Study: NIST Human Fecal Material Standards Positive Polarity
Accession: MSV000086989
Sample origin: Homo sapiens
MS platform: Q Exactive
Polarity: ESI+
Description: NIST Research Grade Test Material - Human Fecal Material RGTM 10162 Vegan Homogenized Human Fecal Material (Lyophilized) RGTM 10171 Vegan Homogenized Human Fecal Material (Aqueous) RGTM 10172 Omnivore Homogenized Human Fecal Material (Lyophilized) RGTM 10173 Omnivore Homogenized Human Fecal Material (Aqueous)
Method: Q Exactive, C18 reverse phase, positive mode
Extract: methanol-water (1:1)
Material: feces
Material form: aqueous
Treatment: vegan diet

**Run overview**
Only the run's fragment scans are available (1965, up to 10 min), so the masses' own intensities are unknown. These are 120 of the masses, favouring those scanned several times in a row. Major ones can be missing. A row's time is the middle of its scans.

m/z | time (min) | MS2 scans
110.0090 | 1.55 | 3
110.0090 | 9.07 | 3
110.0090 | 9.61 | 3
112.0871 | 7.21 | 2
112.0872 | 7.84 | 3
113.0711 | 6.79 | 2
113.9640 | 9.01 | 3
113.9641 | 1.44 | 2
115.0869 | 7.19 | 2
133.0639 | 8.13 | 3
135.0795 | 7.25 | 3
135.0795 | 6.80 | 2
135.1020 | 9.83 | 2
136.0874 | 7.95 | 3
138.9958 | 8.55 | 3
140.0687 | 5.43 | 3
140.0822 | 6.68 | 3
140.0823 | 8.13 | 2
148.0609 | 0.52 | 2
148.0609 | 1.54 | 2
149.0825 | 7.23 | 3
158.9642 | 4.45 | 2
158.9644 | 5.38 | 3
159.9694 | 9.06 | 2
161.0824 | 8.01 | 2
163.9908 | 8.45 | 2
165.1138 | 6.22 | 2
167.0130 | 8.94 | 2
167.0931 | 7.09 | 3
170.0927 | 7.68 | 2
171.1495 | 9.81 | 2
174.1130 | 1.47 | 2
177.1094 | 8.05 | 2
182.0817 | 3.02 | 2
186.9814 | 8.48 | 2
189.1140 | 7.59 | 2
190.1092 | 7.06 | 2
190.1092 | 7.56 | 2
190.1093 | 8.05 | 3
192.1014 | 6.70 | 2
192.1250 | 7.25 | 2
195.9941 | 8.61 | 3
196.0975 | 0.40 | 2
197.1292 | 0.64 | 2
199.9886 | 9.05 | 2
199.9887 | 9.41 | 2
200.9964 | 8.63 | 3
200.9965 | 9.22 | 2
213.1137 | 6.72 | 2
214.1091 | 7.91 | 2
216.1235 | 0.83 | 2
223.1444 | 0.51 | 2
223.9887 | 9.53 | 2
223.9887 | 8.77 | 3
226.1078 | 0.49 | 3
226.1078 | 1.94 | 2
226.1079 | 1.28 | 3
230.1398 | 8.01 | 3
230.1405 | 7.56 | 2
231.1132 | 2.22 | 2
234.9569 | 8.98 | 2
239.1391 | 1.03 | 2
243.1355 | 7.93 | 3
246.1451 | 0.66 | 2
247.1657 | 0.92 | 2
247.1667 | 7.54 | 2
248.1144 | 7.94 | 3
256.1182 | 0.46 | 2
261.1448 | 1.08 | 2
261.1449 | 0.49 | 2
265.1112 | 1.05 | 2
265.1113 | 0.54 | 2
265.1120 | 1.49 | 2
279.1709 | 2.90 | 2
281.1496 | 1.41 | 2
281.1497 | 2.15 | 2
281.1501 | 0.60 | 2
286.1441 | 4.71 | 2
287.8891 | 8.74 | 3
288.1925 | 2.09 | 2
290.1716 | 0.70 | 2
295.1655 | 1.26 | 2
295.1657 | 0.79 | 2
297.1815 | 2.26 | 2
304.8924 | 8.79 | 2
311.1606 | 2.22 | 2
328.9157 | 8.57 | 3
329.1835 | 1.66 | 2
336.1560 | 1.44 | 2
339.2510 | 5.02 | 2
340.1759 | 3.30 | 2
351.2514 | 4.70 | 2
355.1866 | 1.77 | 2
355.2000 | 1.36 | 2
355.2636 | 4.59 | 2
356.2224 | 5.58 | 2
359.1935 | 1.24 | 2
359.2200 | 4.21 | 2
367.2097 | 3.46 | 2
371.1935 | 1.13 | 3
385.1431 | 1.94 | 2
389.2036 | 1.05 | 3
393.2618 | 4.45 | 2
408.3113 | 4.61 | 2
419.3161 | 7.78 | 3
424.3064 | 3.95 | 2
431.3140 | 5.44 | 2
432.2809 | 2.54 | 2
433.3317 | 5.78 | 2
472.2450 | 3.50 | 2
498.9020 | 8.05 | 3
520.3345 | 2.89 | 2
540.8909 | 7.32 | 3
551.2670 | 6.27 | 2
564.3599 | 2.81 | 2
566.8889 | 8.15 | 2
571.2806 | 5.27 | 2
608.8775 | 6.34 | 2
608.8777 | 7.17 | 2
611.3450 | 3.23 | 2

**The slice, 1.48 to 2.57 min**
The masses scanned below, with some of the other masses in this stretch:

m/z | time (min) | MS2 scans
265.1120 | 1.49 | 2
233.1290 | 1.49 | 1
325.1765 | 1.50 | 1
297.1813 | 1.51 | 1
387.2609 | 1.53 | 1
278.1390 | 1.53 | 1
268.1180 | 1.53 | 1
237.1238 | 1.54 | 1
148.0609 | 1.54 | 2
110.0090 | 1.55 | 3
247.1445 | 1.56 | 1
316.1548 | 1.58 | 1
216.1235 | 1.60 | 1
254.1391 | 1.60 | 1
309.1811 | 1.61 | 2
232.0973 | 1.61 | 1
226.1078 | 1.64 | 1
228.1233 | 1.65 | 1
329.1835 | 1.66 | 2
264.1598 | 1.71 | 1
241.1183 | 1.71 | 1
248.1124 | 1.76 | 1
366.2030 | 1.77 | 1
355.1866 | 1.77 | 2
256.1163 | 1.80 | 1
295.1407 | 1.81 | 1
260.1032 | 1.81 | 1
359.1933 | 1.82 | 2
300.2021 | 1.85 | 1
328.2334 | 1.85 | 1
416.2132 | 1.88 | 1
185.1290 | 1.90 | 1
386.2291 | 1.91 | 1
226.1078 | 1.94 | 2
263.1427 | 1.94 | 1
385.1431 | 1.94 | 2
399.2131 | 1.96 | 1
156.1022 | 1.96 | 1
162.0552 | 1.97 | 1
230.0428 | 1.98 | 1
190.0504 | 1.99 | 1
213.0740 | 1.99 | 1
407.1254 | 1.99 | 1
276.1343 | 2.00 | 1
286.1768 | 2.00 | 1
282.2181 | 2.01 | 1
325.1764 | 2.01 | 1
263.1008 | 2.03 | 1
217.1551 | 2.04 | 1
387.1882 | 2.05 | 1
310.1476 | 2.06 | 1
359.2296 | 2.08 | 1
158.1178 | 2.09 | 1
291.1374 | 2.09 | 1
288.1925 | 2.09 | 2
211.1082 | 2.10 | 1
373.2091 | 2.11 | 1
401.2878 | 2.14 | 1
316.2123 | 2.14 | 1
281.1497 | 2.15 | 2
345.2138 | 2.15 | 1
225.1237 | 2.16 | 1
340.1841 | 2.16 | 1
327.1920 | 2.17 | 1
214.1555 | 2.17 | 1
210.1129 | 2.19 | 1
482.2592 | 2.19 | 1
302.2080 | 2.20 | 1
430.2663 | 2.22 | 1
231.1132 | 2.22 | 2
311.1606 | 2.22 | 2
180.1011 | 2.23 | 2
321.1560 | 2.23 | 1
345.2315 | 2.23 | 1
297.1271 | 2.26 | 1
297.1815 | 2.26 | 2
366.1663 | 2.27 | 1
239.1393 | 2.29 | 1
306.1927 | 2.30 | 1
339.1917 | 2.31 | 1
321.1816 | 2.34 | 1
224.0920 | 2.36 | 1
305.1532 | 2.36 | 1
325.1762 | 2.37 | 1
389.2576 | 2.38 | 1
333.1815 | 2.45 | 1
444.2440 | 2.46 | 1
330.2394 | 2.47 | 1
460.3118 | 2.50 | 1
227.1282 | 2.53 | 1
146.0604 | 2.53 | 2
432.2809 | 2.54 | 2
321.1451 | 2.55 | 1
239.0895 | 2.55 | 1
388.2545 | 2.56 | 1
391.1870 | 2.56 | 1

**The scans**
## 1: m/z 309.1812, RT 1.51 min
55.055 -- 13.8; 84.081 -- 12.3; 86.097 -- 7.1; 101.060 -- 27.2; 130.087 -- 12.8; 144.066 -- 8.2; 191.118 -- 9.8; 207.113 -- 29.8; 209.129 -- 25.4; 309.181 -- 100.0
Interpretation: Assigned product ions: 207.113 C11H15N2O2+, 101.060 C5H9O2+. Composition C16H25N2O4+; not identified further. (p = 0.96)

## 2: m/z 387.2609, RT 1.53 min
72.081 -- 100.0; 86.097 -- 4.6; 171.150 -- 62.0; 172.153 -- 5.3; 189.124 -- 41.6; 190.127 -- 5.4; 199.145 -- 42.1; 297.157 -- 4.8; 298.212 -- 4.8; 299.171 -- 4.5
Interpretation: Fragments: 171.150 C9H19N2O+, 72.081 C4H10N+. C18H35N4O5+; most likely C18H34N4O5 as [M+H]+. No structure assigned. (p = 0.99). Likely class: Polypeptides.
Chance of each structure for C18H34N4O5 [M+H]+:
CC(NC(=O)C(NC(=O)C(NC(=O)C(N)C(C)C)C(C)C)C(C)C)C(=O)O (in silico), p=0.14
not listed, p=0.86

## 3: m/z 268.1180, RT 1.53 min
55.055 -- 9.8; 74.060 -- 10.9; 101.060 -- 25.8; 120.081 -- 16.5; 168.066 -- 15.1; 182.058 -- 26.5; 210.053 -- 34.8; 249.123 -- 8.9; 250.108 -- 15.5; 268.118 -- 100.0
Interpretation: Assigned ions: 250.108 C13H16NO4+, 168.066 C8H10NO3+, 120.081 C8H10N+, 101.060 C5H9O2+. Tentative composition C13H18NO5+. (p = 0.52)

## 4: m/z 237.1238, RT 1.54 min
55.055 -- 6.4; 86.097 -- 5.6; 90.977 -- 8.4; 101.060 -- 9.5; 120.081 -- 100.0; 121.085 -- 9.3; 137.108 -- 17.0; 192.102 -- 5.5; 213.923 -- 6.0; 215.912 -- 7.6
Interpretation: Fragment formulas: 137.108 C8H13N2+, 120.081 C8H10N+, 101.060 C5H9O2+. C12H17N2O3+; most likely C12H16N2O3 as [M+H]+. No structure assigned. (p = 0.89)

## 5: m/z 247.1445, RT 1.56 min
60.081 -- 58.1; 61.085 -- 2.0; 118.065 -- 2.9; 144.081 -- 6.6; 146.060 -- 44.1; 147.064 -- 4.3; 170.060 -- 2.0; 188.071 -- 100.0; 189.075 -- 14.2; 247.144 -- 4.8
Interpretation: Losses: C3H9N (trimethylamine) to 188.071. Diagnostic: 60.081 protonated trimethylamine. Level 2: Hypaphorine | C14H18N2O2 | [M+H]+ | C[N+](C)(C)C(Cc1c[nH]c2ccccc12)C(=O)[O-]. Class: Organic acids and derivatives > Carboxylic acids and derivatives.

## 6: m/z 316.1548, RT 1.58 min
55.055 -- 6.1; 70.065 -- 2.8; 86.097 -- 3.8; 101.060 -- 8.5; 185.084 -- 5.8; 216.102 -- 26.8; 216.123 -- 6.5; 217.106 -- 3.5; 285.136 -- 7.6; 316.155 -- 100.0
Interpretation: Assigned product ions: 216.123 C10H18NO4+, 216.102 C13H14NO2+, 101.060 C5H9O2+. Composition C18H22NO4+; not identified further. (p = 0.98)

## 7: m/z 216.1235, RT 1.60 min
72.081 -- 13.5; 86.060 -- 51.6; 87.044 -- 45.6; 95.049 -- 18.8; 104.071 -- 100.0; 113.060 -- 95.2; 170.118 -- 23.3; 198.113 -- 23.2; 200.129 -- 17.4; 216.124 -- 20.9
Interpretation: Fragment formulas: 113.060 C6H9O2+, 104.071 C4H10NO2+, 87.044 C4H7O2+, 86.060 C4H8NO+. Composition C10H18NO4+; not identified further. (p = 1.00)

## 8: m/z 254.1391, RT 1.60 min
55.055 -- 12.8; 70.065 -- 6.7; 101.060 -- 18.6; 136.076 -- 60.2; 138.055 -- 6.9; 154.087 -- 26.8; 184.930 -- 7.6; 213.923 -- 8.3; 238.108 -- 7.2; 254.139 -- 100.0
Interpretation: Assigned product ions: 238.108 C12H16NO4+, 154.087 C8H12NO2+, 138.055 C7H8NO2+, 136.076 C8H10NO+, 101.060 C5H9O2+, 55.055 C4H7+. Composition C13H20NO4+; not identified further. (p = 0.96)

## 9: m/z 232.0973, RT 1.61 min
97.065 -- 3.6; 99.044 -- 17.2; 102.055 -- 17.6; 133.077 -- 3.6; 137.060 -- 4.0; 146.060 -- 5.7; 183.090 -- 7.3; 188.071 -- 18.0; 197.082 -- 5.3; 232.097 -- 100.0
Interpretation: Fragments: 188.071 C11H10NO2+, 146.060 C9H8NO+, 102.055 C4H8NO2+, 99.044 C5H7O2+. Composition C13H14NO3+; not identified further. (p = 0.92)

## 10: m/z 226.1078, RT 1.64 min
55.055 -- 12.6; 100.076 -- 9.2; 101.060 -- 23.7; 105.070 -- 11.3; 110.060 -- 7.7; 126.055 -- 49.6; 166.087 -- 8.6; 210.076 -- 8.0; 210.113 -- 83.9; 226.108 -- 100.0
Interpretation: Precursor loses C2H4O2 to 166.087. Assigned product ions: 126.055 C6H8NO2+, 101.060 C5H9O2+, 55.055 C4H7+. C11H16NO4+; most likely C11H15NO4 as [M+H]+. No structure assigned. (p = 0.74)

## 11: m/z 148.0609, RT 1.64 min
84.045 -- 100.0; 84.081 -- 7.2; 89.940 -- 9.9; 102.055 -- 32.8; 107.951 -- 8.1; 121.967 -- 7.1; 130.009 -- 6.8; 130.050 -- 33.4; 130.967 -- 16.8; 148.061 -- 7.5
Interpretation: Fragment formulas: 130.050 C5H8NO3+, 102.055 C4H8NO2+, 84.045 C4H6NO+. Best structure, with high confidence: glutamic acid, NC(CCC(=O)O)C(=O)O (C5H9NO4, [M+H]+). (p = 0.90). Likely class: Carboxylic acids and derivatives.
Chance of each structure for C5H9NO4 [M+H]+:
glutamic acid, NC(CCC(=O)O)C(=O)O, p=0.90
not listed, p=0.10

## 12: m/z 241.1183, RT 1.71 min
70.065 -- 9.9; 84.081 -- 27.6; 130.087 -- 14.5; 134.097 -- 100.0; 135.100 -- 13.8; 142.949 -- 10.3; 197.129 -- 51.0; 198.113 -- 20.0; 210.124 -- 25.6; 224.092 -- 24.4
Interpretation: Assigned ions: 224.092 C11H14NO4+, 198.113 C10H16NO3+, 197.129 C10H17N2O2+, 134.097 C9H12N+, 130.087 C6H12NO2+, 84.081 C5H10N+. Tentative composition C11H17N2O4+. (p = 0.82) Likely class: Carboxylic acids and derivatives.

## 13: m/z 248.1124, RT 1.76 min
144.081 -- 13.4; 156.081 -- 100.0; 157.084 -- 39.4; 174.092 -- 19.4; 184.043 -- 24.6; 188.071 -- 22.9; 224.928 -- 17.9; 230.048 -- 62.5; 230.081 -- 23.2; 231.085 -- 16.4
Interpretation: Precursor loses NH3 to 231.085. Small ions: 156.081 C11H10N+, 144.081 C10H10N+. No formula scored well. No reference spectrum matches.

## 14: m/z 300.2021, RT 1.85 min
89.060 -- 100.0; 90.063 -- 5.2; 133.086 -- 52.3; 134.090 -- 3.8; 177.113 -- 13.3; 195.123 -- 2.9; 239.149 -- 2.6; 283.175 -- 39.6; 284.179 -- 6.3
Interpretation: Best structure, with high confidence: Hexaethylene glycol, OCCOCCOCCOCCOCCOCCO (C12H26O7, [M+NH4]+). (p = 0.94). Likely class: Organooxygen compounds.
Chance of each structure for C12H26O7 [M+NH4]+:
Hexaethylene glycol, OCCOCCOCCOCCOCCOCCO, p=0.94
not listed, p=0.06

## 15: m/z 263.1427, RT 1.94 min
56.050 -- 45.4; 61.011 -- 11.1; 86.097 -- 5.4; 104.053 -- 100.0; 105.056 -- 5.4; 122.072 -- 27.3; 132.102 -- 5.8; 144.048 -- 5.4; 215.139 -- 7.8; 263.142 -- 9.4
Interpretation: Fragments: 104.053 C4H10NS+, 61.011 C2H5S+, 56.050 C3H6N+. C11H23N2O3S+; most likely C11H22N2O3S as [M+H]+. No structure assigned. (p = 0.97) Likely class: Carboxylic acids and derivatives.

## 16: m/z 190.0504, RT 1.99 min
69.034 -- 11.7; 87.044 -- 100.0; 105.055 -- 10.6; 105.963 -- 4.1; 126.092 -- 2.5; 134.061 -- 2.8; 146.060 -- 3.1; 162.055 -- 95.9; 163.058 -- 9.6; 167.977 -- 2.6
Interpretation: Precursor loses CO to 162.055. Peaks explained: 162.055 C9H8NO2+, 69.034 C4H5O+. Composition C10H8NO3+; not identified further.

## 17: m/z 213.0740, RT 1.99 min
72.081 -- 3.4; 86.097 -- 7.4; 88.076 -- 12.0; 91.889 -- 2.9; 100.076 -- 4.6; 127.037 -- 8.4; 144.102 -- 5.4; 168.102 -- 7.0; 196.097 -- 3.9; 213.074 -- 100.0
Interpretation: No formula scored well. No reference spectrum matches.

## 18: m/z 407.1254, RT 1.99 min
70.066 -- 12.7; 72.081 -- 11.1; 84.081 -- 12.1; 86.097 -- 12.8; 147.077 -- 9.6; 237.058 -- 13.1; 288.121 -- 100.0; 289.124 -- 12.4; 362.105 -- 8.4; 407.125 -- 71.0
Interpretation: Tentative composition C17H24N2NaO6S+. This ion alone may not settle the call. (p = 0.67)

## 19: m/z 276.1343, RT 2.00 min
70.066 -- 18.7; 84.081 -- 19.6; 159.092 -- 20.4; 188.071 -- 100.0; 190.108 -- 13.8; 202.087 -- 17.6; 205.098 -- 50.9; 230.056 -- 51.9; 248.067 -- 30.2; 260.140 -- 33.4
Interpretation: Peaks explained: 205.098 C11H13N2O2+, 188.071 C11H10NO2+, 159.092 C10H11N2+, 84.081 C5H10N+. [M+H]+ of C14H17N3O3; a weak lead is Alanyl-tryptophan, CC(N)C(=O)NC(Cc1c[nH]c2ccccc12)C(=O)O or something close to it. (p = 0.67) Likely class: Carboxylic acids and derivatives.

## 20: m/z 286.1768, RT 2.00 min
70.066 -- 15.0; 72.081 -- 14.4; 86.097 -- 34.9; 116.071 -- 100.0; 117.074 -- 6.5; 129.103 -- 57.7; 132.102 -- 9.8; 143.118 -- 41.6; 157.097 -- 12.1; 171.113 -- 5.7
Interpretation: Assigned product ions: 143.118 C7H15N2O+, 129.103 C6H13N2O+, 116.071 C5H10NO2+, 86.097 C5H12N+. [M+H]+ of C13H23N3O4; a weak lead is Gly-Ile-Pro, CCC(C)C(NC(=O)CN)C(=O)N1CCCC1C(=O)O or something close to it. (p = 0.51) Likely class: Carboxylic acids and derivatives.

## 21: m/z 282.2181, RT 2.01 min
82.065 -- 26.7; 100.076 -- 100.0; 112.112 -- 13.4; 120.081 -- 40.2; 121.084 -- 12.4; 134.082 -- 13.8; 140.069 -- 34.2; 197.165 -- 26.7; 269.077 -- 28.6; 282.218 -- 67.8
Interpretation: Composition C15H28N3O2+; not identified further. A better scan would help confirm this. (p = 0.91)

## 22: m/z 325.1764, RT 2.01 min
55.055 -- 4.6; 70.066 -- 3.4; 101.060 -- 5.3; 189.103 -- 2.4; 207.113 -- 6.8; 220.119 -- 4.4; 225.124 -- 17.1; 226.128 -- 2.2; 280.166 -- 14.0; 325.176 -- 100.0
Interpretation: Tentative composition C16H25N2O5+. This spectrum alone may not be enough to confirm it. (p = 0.61)

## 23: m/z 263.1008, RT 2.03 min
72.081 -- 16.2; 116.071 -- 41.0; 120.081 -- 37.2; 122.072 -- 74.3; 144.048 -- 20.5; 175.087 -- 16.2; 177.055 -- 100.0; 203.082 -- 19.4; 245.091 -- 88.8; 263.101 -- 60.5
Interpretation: Precursor loses H2O to 245.091. Small ions: 122.072 C6H8N3+, 120.081 C8H10N+, 116.071 C5H10NO2+, 72.081 C4H10N+. No formula scored well. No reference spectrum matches.

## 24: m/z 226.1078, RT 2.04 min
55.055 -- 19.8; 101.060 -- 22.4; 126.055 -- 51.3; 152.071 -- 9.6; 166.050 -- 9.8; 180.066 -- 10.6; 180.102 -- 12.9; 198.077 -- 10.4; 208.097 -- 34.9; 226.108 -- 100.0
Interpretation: Assigned ions: 208.097 C11H14NO3+, 126.055 C6H8NO2+, 101.060 C5H9O2+. C11H16NO4+; most likely C11H15NO4 as [M+H]+. No structure assigned. (p = 0.95)

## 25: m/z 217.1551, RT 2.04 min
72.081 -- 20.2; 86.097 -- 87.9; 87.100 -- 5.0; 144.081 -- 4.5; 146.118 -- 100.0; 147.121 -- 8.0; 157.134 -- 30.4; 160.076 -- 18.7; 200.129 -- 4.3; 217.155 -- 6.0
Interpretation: Peaks explained: 200.129 C10H18NO3+, 157.134 C8H17N2O+, 146.118 C7H16NO2+, 86.097 C5H12N+, 72.081 C4H10N+. C10H21N2O3+; most likely C10H20N2O3 as [M+H]+. No structure assigned. (p = 0.97) Likely class: Carboxylic acids and derivatives.

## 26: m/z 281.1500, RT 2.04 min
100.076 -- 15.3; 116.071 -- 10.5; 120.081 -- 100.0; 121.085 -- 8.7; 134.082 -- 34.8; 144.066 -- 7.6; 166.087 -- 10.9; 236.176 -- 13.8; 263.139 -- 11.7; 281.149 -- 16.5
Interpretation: Assigned product ions: 134.082 C5H12NO3+, 120.081 C8H10N+, 100.076 C5H10NO+. C14H21N2O4+; most likely C14H20N2O4 as [M+H]+. No structure assigned. (p = 0.94). Likely class: Carboxylic acids and derivatives.
Chance of each structure for C14H20N2O4 [M+H]+:
COC(=O)C(NC(=O)C(N)Cc1ccccc1)C(C)O (in silico), p=0.21
not listed, p=0.79

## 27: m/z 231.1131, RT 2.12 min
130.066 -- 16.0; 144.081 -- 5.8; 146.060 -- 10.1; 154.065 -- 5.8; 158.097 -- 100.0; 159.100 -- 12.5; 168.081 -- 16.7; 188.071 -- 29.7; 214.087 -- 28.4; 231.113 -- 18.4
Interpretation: Peaks explained: 188.071 C11H10NO2+, 158.097 C11H12N+. Level 2: Tetrahydroharman-3-carboxylic acid | C13H14N2O2 | [M+H]+ | CC1NC(C(=O)O)Cc2c1[nH]c1ccccc21. (Alkaloids and derivatives > Harmala alkaloids)

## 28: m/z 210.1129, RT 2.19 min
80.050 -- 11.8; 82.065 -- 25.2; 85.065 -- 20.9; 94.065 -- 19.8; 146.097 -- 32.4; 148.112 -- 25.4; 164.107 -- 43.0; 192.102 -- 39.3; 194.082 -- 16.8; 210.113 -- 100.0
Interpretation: Fragment formulas: 192.102 C11H14NO2+, 164.107 C10H14NO+, 148.112 C10H14N+, 146.097 C10H12N+. Composition C11H16NO3+; not identified further. (p = 1.00)

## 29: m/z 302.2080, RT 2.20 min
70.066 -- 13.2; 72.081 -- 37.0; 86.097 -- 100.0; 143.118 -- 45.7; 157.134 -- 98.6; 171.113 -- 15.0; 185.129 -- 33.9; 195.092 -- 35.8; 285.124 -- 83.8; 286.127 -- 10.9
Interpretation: Fragments: 157.134 C8H17N2O+, 143.118 C7H15N2O+, 86.097 C5H12N+. C14H28N3O4+; most likely C14H27N3O4 as [M+H]+. No structure assigned. (p = 0.96)

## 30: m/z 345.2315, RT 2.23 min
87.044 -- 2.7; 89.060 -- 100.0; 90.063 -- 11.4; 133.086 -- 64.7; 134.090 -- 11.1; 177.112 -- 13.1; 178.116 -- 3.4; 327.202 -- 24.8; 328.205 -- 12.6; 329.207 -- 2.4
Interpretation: Precursor loses NH3 to 328.205. Likely heptaethylene glycol, OCCOCCOCCOCCOCCOCCOCCO (C14H30O8, [M+NH4]+). (p = 0.89) Likely class: Organooxygen compounds. The selected precursor is its M+1 isotope peak.

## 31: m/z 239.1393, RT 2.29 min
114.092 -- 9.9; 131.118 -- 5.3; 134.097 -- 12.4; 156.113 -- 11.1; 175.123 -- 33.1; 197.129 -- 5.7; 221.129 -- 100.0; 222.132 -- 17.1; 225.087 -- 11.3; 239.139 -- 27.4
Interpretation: Fragments: 221.129 C12H17N2O2+, 175.123 C11H15N2+. Composition C12H19N2O3+; not identified further. (p = 0.99)

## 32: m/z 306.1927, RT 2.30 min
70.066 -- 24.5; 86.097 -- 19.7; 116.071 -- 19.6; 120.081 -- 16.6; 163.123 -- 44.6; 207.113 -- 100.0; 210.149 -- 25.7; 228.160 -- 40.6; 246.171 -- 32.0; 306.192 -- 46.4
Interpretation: Small ions: 163.123 C10H15N2+, 120.081 C8H10N+, 116.071 C5H10NO2+, 86.097 C5H12N+, 70.066 C4H8N+. No formula scored well. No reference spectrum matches.

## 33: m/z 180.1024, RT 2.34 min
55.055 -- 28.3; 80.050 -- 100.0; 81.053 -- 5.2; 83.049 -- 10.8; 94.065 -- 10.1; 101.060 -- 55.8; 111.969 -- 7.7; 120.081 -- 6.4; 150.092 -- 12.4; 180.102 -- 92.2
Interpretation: Assigned ions: 101.060 C5H9O2+, 80.050 C5H6N+. Composition C10H14NO2+; not identified further. (p = 1.00).
Chance of each structure for C10H14NO2 [M]+:
carboxybutylpyridinium, O=C(O)CCCC[n+]1ccccc1, p=0.29
not listed, p=0.71

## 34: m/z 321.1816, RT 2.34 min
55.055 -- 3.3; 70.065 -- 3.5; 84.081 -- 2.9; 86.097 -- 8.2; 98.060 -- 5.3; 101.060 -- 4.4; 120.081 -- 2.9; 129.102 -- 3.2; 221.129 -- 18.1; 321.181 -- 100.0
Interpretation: Tentative composition C17H25N2O4+. This ion alone may not settle the call. (p = 0.63)

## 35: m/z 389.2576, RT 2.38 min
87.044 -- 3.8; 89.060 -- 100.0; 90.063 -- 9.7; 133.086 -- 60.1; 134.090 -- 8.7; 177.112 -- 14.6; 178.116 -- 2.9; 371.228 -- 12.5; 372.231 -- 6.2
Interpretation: Likely Octaethylene glycol, OCCOCCOCCOCCOCCOCCOCCOCCO (C16H34O9, [M+NH4]+). (p = 0.80) Likely class: Organooxygen compounds. The selected precursor is its M+1 isotope peak.

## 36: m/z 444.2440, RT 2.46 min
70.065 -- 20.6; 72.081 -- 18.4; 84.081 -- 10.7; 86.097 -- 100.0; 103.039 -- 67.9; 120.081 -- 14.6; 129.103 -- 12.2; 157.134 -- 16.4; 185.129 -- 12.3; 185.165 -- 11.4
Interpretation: Tentative composition C18H38NO11+. (p = 0.83) Likely class: Carboxylic acids and derivatives.

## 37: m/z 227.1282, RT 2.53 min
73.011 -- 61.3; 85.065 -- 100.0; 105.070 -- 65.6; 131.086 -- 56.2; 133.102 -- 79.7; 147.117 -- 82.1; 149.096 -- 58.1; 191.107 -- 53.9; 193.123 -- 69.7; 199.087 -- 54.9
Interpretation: Precursor loses 2 H2O to 191.107. Fragments: 147.117 C11H15+, 133.102 C10H13+, 85.065 C5H9O+. C12H19O4+; most likely C12H18O4 as [M+H]+. No structure assigned. (p = 0.73)

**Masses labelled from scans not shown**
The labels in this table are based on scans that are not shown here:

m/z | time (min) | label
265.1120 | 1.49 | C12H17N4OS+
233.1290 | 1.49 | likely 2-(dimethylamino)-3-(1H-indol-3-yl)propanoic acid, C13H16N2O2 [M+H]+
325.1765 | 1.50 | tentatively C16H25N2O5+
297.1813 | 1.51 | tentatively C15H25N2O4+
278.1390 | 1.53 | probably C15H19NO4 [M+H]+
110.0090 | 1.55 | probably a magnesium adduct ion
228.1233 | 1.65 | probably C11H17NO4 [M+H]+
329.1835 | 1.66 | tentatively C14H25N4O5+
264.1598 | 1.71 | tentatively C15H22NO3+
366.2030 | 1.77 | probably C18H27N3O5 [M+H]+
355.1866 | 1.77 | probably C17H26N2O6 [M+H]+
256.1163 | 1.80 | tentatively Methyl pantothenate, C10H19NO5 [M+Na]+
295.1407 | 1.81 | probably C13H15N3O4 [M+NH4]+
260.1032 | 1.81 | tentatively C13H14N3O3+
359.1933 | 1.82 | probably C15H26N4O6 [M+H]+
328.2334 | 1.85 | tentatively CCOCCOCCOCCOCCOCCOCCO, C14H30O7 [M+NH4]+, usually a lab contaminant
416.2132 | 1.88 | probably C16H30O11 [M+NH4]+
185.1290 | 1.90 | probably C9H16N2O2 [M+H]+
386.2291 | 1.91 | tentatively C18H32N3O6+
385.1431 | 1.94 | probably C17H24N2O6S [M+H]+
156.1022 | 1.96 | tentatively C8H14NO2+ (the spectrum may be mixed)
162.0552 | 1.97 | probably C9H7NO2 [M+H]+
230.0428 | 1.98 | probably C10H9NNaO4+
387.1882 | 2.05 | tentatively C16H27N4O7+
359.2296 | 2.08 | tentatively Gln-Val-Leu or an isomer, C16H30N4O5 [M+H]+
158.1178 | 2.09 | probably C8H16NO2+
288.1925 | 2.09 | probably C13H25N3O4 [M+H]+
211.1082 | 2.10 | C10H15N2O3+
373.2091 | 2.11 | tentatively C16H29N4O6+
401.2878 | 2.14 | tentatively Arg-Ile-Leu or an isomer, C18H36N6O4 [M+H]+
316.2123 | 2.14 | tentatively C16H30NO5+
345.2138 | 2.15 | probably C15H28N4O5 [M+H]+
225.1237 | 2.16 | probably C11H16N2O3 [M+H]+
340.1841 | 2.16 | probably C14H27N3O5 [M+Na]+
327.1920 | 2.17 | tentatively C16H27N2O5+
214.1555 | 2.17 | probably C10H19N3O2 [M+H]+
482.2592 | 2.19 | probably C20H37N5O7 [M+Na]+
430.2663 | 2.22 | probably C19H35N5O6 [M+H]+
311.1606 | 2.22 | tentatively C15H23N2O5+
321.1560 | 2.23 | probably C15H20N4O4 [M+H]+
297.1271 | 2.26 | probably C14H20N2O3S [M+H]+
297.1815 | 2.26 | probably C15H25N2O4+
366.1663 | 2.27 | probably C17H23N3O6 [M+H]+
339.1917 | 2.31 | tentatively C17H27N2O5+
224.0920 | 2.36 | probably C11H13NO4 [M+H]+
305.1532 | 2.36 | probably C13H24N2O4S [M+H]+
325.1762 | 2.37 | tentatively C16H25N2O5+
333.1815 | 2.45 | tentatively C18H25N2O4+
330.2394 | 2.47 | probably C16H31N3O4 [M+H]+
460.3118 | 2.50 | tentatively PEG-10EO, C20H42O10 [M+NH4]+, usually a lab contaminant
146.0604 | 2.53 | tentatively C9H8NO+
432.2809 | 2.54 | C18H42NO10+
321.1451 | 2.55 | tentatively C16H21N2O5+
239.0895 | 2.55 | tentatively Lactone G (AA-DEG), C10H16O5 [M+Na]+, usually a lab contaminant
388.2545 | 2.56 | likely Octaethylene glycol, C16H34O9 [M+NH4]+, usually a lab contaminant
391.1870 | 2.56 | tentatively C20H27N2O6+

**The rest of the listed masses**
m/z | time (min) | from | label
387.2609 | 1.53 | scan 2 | probably C18H34N4O5 [M+H]+
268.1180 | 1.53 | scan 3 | tentatively C13H18NO5+
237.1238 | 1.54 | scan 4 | probably C12H16N2O3 [M+H]+
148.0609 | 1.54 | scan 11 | glutamic acid, C5H9NO4 [M+H]+
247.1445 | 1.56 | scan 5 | putatively Hypaphorine, C14H18N2O2 [M+H]+
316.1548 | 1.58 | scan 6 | C18H22NO4+
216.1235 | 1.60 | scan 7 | C10H18NO4+
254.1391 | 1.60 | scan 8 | C13H20NO4+
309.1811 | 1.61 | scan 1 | C16H25N2O4+
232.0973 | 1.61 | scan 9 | C13H14NO3+
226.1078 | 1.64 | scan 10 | probably C11H15NO4 [M+H]+
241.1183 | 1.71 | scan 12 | tentatively C11H17N2O4+
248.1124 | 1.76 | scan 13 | unassigned
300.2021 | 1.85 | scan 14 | Hexaethylene glycol, C12H26O7 [M+NH4]+, usually a lab contaminant
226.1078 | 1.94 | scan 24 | probably C11H15NO4 [M+H]+
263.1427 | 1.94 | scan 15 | probably C11H22N2O3S [M+H]+
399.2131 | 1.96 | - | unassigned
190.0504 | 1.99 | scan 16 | probably C10H8NO3+
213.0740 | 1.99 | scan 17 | unassigned
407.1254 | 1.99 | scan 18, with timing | probably [M+Na]+ of the molecule that gives 385.1431 (C17H24N2O6S)
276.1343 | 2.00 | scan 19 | tentatively Alanyl-tryptophan or an isomer, C14H17N3O3 [M+H]+
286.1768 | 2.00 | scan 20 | tentatively Gly-Ile-Pro or an isomer, C13H23N3O4 [M+H]+
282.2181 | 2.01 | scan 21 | probably C15H28N3O2+
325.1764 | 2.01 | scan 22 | tentatively C16H25N2O5+
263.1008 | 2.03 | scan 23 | unassigned
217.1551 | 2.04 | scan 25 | probably C10H20N2O3 [M+H]+
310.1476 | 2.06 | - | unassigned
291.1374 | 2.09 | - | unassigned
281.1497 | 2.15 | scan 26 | probably C14H20N2O4 [M+H]+
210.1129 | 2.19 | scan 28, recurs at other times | C11H16NO3+ (perhaps background, or a peak's tail)
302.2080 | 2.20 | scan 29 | probably C14H27N3O4 [M+H]+
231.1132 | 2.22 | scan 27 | putatively Tetrahydroharman-3-carboxylic acid, C13H14N2O2 [M+H]+
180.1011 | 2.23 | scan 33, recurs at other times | C10H14NO2+ (perhaps background, or a peak's tail)
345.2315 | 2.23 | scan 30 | perhaps an isotope peak of C14H34NO8+
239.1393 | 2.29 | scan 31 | C12H19N2O3+
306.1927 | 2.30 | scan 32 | unassigned
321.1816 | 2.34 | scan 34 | tentatively C17H25N2O4+
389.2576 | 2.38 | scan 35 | perhaps an isotope peak of C16H38NO9+
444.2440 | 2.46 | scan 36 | tentatively C18H38NO11+
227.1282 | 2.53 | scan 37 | probably C12H18O4 [M+H]+

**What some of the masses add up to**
- At 1.94 min, 2 masses probably come from one molecule, C17H24N2O6S: 385.1431 [M+H]+ and 407.1254 [M+Na]+.